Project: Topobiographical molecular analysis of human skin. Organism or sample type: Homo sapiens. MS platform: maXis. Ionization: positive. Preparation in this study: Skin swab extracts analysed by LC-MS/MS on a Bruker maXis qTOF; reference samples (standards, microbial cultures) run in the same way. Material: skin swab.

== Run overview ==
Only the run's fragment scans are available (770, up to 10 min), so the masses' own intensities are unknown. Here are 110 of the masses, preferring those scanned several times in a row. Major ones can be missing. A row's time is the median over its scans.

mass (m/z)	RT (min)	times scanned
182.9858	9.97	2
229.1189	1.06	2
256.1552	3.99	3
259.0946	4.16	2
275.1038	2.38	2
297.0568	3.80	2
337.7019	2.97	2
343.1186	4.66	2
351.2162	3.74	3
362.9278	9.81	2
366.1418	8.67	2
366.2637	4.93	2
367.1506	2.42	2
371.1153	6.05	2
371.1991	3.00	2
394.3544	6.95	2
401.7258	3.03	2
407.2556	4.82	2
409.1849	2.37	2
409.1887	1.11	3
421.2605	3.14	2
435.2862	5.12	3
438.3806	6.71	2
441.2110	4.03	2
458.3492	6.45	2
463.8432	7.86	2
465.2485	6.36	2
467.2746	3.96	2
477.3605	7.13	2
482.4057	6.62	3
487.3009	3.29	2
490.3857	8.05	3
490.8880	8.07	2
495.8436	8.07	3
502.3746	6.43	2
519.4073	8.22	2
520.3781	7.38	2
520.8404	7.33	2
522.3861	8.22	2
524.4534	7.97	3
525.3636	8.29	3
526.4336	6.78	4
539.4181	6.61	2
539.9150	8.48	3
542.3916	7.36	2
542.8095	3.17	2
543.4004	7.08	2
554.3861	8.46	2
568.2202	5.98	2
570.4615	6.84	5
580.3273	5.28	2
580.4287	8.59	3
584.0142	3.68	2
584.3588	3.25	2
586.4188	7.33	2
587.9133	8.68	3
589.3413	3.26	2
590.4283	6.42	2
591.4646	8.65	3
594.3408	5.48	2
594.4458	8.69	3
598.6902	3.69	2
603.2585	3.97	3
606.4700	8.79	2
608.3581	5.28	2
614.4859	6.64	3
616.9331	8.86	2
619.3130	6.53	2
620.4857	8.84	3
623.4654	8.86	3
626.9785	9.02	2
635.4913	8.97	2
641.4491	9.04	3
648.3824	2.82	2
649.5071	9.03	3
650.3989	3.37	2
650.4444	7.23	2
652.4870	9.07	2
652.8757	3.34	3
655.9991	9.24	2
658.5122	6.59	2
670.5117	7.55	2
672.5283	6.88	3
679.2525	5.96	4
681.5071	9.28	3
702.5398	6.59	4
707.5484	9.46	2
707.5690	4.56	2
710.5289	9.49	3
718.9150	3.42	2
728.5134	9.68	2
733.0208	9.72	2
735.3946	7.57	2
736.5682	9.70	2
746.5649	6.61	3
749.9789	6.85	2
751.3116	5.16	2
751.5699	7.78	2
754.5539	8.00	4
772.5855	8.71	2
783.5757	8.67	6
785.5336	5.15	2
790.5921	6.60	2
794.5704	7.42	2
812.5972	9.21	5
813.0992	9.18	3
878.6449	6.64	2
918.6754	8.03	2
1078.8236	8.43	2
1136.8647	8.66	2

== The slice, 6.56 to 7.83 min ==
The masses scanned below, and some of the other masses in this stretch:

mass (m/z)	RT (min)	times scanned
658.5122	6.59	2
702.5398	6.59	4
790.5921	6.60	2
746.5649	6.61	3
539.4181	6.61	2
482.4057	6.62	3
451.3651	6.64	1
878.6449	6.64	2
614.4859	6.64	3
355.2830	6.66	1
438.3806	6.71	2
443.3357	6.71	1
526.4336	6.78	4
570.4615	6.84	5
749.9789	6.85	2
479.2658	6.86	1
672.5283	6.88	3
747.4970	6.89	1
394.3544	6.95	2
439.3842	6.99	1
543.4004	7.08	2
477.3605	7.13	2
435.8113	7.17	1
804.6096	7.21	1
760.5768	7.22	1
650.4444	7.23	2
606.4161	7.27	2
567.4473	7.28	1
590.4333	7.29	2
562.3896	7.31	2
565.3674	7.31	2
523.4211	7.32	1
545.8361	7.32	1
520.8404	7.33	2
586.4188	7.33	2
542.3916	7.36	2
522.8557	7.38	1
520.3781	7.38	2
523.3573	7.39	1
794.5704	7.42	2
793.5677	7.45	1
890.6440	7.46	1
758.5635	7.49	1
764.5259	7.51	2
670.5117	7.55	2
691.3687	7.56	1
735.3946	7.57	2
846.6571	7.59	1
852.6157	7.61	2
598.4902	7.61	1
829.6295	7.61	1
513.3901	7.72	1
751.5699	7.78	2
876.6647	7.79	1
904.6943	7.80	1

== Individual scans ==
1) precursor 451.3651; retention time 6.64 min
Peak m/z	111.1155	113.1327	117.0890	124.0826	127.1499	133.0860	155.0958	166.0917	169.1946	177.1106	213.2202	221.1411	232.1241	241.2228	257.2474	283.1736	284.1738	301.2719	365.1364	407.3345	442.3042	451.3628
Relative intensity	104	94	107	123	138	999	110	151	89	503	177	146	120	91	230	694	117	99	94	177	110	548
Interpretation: Tentatively Hexaethylene glycol monododecyl ether, CCCCCCCCCCCCOCCOCCOCCOCCOCCOCCO or a related isomer (C24H50O7, [M+H]+). Confidence 0.51. Class: Organooxygen compounds.
Peaks: 111.1155 C8H15+ | 113.1327 C8H17+ | 117.0890 C6H13O2+ | 169.1946 C12H25+ | 213.2202 C14H29O+ | 257.2474 C16H33O2+ | 283.1736 C12H27O7+ | 301.2719 C18H37O3+ | 407.3345 C22H47O6+ | 451.3628 C24H51O7+ (precursor)
Possible structures for C24H50O7 [M+H]+ (probability): Hexaethylene glycol monododecyl ether, CCCCCCCCCCCCOCCOCCOCCOCCOCCOCCO 0.34 | not listed 0.66

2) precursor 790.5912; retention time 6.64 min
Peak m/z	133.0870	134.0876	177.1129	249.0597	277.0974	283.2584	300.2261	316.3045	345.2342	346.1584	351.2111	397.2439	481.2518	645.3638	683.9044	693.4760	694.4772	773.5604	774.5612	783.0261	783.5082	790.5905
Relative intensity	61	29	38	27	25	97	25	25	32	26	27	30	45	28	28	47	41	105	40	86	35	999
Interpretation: Tentative composition C39H84NO14+. A better scan would help confirm this. Confidence 0.79.
Peaks: 133.0870 C6H13O3+ | 177.1129 C8H17O4+ | 249.0597 C9H13O8+ | 283.2584 C18H35O2+ | 773.5604 C39H81O14+ | 790.5905 C39H84NO14+ (precursor)

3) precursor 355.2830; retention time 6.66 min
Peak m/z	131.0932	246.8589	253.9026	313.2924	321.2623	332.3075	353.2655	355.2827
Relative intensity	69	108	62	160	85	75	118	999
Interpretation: Tentative composition C21H39O4+. A better scan would help confirm this.

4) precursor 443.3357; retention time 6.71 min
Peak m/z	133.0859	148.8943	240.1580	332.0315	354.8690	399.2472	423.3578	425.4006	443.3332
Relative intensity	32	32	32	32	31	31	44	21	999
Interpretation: Tentative composition C23H48NaO6+. Another ion of the same compound would help confirm this.

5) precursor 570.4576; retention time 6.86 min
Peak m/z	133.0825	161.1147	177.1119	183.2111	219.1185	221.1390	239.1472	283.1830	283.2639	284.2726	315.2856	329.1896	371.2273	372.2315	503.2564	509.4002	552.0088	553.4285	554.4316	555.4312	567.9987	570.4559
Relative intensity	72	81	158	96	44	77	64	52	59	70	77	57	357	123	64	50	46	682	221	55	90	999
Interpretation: Tentative composition C29H64NO9+. Another ion of the same compound would help confirm this. Confidence 0.71.
Peaks: 161.1147 C8H17O3+ | 177.1119 C8H17O4+ | 183.2111 C13H27+ | 221.1390 C10H21O5+ | 239.1472 C10H23O6+ | 283.2639 C18H35O2+ | 371.2273 C16H35O9+ | 509.4002 C27H57O8+ | 553.4285 C29H61O9+ | 570.4559 C29H64NO9+ (precursor)

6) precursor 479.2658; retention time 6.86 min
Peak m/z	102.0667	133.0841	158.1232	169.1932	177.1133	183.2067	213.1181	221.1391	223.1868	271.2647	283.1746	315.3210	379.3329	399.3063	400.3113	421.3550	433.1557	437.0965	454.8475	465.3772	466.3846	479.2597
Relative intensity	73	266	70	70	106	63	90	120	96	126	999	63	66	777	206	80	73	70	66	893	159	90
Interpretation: Tentatively CCCCCCCCCCCCCOCCOCCOCCOCCOS(=O)(=O)O or a related isomer (C21H44O8S, [M+Na]+). Confidence 0.51. Class: Organic sulfuric acids and derivatives.
Peaks: 133.0841 C6H13O3+ | 169.1932 C12H25+ | 221.1391 C10H21O5+ | 271.2647 C17H35O2+ | 283.1746 C12H27O7+ | 315.3210 C20H43O2+ | 399.3063 C21H44NaO5+ | 479.2597 C21H44NaO8S+ (precursor)

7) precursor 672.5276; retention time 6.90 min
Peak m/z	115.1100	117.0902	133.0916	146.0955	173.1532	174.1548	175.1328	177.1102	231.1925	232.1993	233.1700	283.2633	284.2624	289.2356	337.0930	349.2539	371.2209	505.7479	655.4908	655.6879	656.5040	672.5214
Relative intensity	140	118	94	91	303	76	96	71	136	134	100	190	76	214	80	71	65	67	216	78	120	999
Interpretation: Tentative composition C34H74NO11+. Another ion of the same compound would help confirm this. Confidence 0.64.
Peaks: 115.1100 C7H15O+ | 117.0902 C6H13O2+ | 173.1532 C10H21O2+ | 175.1328 C9H19O3+ | 177.1102 C8H17O4+ | 231.1925 C13H27O3+ | 283.2633 C18H35O2+ | 289.2356 C16H33O4+ | 655.4908 C34H71O11+ | 672.5214 C34H74NO11+ (precursor)

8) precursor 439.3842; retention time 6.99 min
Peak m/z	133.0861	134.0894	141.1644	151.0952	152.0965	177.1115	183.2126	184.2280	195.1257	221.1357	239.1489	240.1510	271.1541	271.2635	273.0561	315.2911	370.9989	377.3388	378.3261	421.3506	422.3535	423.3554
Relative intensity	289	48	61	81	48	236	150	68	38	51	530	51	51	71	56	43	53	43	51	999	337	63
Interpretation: Tentative composition C23H52NO6+. The selected precursor is its M+1 isotope peak. Confidence 0.68.

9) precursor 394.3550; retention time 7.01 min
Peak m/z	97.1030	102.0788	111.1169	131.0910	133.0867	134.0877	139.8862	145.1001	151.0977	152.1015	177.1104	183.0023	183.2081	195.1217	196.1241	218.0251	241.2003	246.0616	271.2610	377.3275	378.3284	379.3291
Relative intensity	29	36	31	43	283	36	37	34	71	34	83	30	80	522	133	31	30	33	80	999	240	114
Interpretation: Likely formula C21H44O5 ([M+NH4]+, ion C21H48NO5+). Confidence 0.86. Class: Organooxygen compounds.
Peaks: 183.2081 C13H27+ | 195.1217 C8H19O5+ | 377.3275 C21H45O5+
Possible structures for C21H44O5 [M+NH4]+ (probability): 2-[2-[2-(2-tridecoxyethoxy)ethoxy]ethoxy]ethanol, CCCCCCCCCCCCCOCCOCCOCCOCCO 0.24 | 2-[2-[2-[2-(11-methyldodecoxy)ethoxy]ethoxy]ethoxy]ethanol, CC(C)CCCCCCCCCCOCCOCCOCCOCCO 0.03 | not listed 0.73

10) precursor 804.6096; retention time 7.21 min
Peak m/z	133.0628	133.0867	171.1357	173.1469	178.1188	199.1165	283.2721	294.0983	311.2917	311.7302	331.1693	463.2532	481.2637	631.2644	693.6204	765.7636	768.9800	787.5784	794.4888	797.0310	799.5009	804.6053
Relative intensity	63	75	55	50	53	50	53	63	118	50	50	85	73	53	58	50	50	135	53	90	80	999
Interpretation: Tentative composition C40H86NO14+. A better scan would help confirm this.

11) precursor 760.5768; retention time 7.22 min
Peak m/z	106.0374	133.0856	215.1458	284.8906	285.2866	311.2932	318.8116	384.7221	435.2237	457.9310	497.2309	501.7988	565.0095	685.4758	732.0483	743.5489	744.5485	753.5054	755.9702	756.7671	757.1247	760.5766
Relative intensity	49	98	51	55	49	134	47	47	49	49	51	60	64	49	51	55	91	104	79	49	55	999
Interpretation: The ion is C38H82NO13+. A better scan would help confirm this.

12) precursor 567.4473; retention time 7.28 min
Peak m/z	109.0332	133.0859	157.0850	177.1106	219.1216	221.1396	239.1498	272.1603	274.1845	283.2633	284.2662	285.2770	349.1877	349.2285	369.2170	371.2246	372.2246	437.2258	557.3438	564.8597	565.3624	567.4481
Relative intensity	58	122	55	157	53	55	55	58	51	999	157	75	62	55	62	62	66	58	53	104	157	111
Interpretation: Tentative composition C30H63O9+. A better scan would help confirm this. Confidence 0.76.
Peaks: 133.0859 C6H13O3+ | 157.0850 C8H13O3+ | 177.1106 C8H17O4+ | 219.1216 C10H19O5+ | 221.1396 C10H21O5+ | 239.1498 C10H23O6+ | 283.2633 C18H35O2+ | 285.2770 C18H37O2+ | 371.2246 C16H35O9+ | 567.4481 C30H63O9+ (precursor)
Possible structures for C30H62O9 [M+H]+ (probability): CCCCCCCCCCCCCCOCCOCCOCCOCCOCCOCCOCCOCCO 0.35 | CC(C)(C)OCCCCCCCCCCCCOCCOCCOCCOCCOCCOCCOCCO 0.05 | CCCCCCCCCCCCOCC(C)OCC(C)OCCOCCOCCOCCOCCOCCO 0.03 | not listed 0.57

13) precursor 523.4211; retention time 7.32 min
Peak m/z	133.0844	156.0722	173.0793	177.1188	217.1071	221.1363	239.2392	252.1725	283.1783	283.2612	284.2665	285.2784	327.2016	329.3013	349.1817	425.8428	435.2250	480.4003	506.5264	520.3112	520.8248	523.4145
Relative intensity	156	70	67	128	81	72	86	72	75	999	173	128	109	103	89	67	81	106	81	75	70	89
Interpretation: Likely formula C28H58O8 ([M+H]+, ion C28H59O8+). Confidence 0.87. Class: Organooxygen compounds. A better scan would help confirm this.
Peaks: 173.0793 C8H13O4+ | 217.1071 C10H17O5+ | 283.2612 C18H35O2+ | 285.2784 C18H37O2+ | 327.2016 C14H31O8+ | 329.3013 C20H41O3+ | 523.4145 C28H59O8+ (precursor)
Possible structures for C28H58O8 [M+H]+ (probability): CCCCCCCCCCCCCCOCCOCCOCCOCCOCCOCCOCCO 0.36 | not listed 0.64

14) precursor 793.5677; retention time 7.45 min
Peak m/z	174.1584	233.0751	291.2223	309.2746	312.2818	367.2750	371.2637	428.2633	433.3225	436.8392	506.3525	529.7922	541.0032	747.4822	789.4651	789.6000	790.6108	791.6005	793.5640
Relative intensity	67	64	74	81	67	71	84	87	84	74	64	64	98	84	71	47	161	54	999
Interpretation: Tentative composition C40H82NaO13+. Another ion of the same compound would help confirm this.

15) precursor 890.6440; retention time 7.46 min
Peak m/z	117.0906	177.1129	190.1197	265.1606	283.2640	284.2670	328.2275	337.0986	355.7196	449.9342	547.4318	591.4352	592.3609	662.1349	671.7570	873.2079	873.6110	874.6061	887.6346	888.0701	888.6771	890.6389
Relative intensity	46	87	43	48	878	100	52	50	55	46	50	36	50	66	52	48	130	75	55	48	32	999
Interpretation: Tentative composition C48H93NO11P+. A better scan would help confirm this. Confidence 0.60.
Peaks: 117.0906 C6H13O2+ | 190.1197 C12H16NO+ | 265.1606 C12H25O6+ | 283.2640 C18H35O2+ | 328.2275 C21H30NO2+ | 547.4318 C34H59O5+ | 591.4352 C32H64O7P+ | 873.6110 C48H90O11P+ | 874.6061 C47H89NO11P+ | 890.6389 C48H93NO11P+ (precursor)

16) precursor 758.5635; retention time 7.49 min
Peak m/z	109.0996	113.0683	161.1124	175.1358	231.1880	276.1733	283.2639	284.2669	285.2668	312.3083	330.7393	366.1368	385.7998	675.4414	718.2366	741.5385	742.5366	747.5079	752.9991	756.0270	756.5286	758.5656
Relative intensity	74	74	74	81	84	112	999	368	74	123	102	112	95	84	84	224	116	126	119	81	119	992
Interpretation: Tentatively CCCCCCCCCCCCCCCC(=O)OCCOCCOCCOCCOCCOCCOCCOCCOCCOCCOCCO or a related isomer (C38H76O13, [M+NH4]+). A better scan would help confirm this. Confidence 0.61.
Peaks: 109.0996 C8H13+ | 276.1733 C20H22N+ | 283.2639 C18H35O2+ | 366.1368 C14H24NO10+ | 741.5385 C38H77O13+ | 758.5656 C38H80NO13+ (precursor)

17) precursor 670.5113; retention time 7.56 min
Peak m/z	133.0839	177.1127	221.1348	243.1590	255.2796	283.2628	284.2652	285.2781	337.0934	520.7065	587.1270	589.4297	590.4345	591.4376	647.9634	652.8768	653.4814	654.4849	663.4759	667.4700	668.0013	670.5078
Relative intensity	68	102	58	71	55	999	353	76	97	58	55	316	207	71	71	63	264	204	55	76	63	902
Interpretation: Tentatively CCCCCCCCCCCCCCCC(=O)OCCOCCOCCOCCOCCOCCOCCOCCOCCO or a related isomer (C34H68O11, [M+NH4]+). Confidence 0.60. Class: Fatty Acyls. A better scan would help confirm this.
Peaks: 133.0839 C6H13O3+ | 177.1127 C8H17O4+ | 221.1348 C10H21O5+ | 243.1590 C13H23O4+ | 283.2628 C18H35O2+ | 285.2781 C18H37O2+ | 589.4297 C32H61O9+ | 653.4814 C34H69O11+ | 670.5078 C34H72NO11+ (precursor)

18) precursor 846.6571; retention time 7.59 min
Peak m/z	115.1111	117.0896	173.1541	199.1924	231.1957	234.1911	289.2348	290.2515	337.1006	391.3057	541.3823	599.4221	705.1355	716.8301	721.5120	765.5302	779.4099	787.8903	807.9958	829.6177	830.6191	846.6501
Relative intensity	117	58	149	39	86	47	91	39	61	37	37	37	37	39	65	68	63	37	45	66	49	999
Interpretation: Tentative composition C43H92NO14+. A better scan would help confirm this. Confidence 0.61.
Peaks: 115.1111 C7H15O+ | 117.0896 C6H13O2+ | 173.1541 C10H21O2+ | 231.1957 C13H27O3+ | 289.2348 C16H33O4+ | 829.6177 C43H89O14+ | 830.6191 C42H88NO14+ | 846.6501 C43H92NO14+ (precursor)

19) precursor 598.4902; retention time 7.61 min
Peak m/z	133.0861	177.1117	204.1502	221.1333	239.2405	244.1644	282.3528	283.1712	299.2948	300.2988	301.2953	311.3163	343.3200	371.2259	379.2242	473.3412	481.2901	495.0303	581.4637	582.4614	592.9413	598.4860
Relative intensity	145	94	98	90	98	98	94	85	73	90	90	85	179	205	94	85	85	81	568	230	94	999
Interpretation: Likely formula C31H64O9 ([M+NH4]+, ion C31H68NO9+). A better scan would help confirm this. Confidence 0.74.
Peaks: 221.1333 C17H17+ | 283.1712 C12H27O7+ | 299.2948 C19H39O2+ | 371.2259 C16H35O9+ | 581.4637 C31H65O9+ | 598.4860 C31H68NO9+ (precursor)
Possible structures for C31H64O9 [M+NH4]+ (probability): CCCCCCCCCCCCCCCOCCOCCOCCOCCOCCOCCOCCOCCO 0.37 | not listed 0.63

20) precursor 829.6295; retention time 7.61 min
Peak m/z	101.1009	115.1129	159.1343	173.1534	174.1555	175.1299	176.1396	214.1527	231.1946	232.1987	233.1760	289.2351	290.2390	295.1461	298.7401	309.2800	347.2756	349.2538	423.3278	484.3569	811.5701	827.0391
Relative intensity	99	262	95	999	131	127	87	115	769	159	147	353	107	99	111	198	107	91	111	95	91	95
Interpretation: Likely formula C43H88O14 ([M+H]+, ion C43H89O14+). Confidence 0.85. Class: Organooxygen compounds.
Peaks: 115.1129 C7H15O+ | 173.1534 C10H21O2+ | 175.1299 C9H19O3+ | 231.1946 C13H27O3+ | 233.1760 C12H25O4+ | 289.2351 C16H33O4+ | 295.1461 C23H19+ | 309.2800 C20H37O2+ | 347.2756 C19H39O5+
Possible structures for C43H88O14 [M+H]+ (probability): CCCCOC(C)COC(C)COC(C)COC(C)COC(C)COC(C)COC(C)COC(C)COC(C)COC(C)COC(C)COC(C)COC(C)CO 0.18 | CCCCOCC(C)OCC(C)OCC(C)OCC(C)OCC(C)OCC(C)OCC(C)OCC(C)OCC(C)OCC(C)OCC(C)OCC(C)OCC(C)O (in silico) 0.08 | CCCCOCCCOCCCOCCCOCCCOCCCOCCCOCCCOCCCOCCCOCCCOCCCOCCCOCCCO 0.05 | not listed 0.69

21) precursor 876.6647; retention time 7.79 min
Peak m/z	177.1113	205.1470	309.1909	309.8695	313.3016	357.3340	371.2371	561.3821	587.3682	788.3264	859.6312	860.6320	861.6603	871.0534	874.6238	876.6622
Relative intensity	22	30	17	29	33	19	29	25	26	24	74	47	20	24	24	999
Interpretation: The ion is C44H94NO15+. Confidence 0.92. Class: Organooxygen compounds. A better scan would help confirm this.
Peaks: 177.1113 C8H17O4+ | 309.1909 C14H29O7+ | 357.3340 C22H45O3+ | 859.6312 C44H91O15+ | 860.6320 C43H90NO15+ | 876.6622 C44H94NO15+ (precursor)

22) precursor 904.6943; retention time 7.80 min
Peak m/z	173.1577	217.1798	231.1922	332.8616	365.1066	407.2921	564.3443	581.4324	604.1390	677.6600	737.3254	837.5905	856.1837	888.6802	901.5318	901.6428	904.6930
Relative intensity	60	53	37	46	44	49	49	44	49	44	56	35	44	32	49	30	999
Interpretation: Tentative composition C46H98NO15+. Another ion of the same compound would help confirm this.

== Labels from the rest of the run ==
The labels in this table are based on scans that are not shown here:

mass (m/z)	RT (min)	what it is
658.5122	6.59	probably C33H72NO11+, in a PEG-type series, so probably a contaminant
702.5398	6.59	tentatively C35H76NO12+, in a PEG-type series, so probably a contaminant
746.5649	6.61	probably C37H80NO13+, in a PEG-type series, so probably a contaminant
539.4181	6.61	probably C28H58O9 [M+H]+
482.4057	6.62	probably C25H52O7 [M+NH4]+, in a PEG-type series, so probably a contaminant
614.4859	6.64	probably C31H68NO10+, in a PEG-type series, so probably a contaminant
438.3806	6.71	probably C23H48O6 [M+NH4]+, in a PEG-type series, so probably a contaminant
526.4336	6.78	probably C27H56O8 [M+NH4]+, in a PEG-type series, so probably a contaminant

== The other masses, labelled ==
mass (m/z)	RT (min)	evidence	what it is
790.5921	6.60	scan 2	tentatively C39H84NO14+, in a PEG-type series, so probably a contaminant
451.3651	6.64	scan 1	tentatively Hexaethylene glycol monododecyl ether or an isomer, C24H50O7 [M+H]+, usually a lab contaminant
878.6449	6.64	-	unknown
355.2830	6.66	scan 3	tentatively C21H39O4+
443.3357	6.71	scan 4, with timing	probably [M+Na]+ of the molecule that gives 438.3806 (C23H48O6), in a PEG-type series, so probably a contaminant
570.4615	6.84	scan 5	tentatively C29H64NO9+, in a PEG-type series, so probably a contaminant
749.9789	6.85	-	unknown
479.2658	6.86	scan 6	tentatively CCCCCCCCCCCCCOCCOCCOCCOCCOS(=O)(=O)O or an isomer, C21H44O8S [M+Na]+, usually a lab contaminant
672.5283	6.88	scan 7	tentatively C34H74NO11+
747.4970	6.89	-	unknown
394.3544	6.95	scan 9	probably C21H44O5 [M+NH4]+, in a PEG-type series, so probably a contaminant
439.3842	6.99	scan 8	perhaps an isotope peak of C23H52NO6+
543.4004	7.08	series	probably a PEG-type polymer or detergent, one of a series 44.026 Da apart in neutral mass
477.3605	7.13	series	probably a PEG-type polymer or detergent, one of a series 44.026 Da apart in neutral mass
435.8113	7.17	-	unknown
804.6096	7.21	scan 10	tentatively C40H86NO14+
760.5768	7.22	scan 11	probably C38H82NO13+
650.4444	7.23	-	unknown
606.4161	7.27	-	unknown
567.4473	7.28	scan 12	tentatively C30H63O9+
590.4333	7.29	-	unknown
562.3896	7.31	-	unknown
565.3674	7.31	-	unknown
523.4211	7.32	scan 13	probably C28H58O8 [M+H]+
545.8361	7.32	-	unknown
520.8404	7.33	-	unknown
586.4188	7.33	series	probably a PEG-type polymer or detergent, one of a series 44.026 Da apart in neutral mass
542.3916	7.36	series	probably a PEG-type polymer or detergent, one of a series 44.026 Da apart in neutral mass
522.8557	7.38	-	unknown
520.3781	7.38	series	probably a PEG-type polymer or detergent, one of a series 44.026 Da apart in neutral mass
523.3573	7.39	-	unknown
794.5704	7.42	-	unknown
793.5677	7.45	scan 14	tentatively C40H82NaO13+
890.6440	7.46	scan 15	tentatively C48H93NO11P+
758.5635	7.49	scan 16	tentatively CCCCCCCCCCCCCCCC(=O)OCCOCCOCCOCCOCCOCCOCCOCCOCCOCCOCCO or an isomer, C38H76O13 [M+NH4]+, usually a lab contaminant
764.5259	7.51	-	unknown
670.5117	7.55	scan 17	tentatively CCCCCCCCCCCCCCCC(=O)OCCOCCOCCOCCOCCOCCOCCOCCOCCO or an isomer, C34H68O11 [M+NH4]+, usually a lab contaminant
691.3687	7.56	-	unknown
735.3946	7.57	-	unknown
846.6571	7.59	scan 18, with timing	probably [M+NH4]+ of the molecule that gives 829.6295 (C43H88O14)
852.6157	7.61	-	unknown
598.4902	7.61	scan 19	probably C31H64O9 [M+NH4]+
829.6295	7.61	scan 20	probably C43H88O14 [M+H]+
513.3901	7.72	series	probably a PEG-type polymer or detergent, one of a series 44.026 Da apart in neutral mass
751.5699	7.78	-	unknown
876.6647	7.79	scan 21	probably C44H94NO15+
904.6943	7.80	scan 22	tentatively C46H98NO15+

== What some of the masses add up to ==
- At 6.71 min, 2 masses probably come from one molecule, C23H48O6, in a PEG-type series, so probably a contaminant: 438.3806 [M+NH4]+ and 443.3357 [M+Na]+.
- At 7.61 min, 2 masses probably come from one molecule, C43H88O14: 829.6295 [M+H]+ and 846.6571 [M+NH4]+.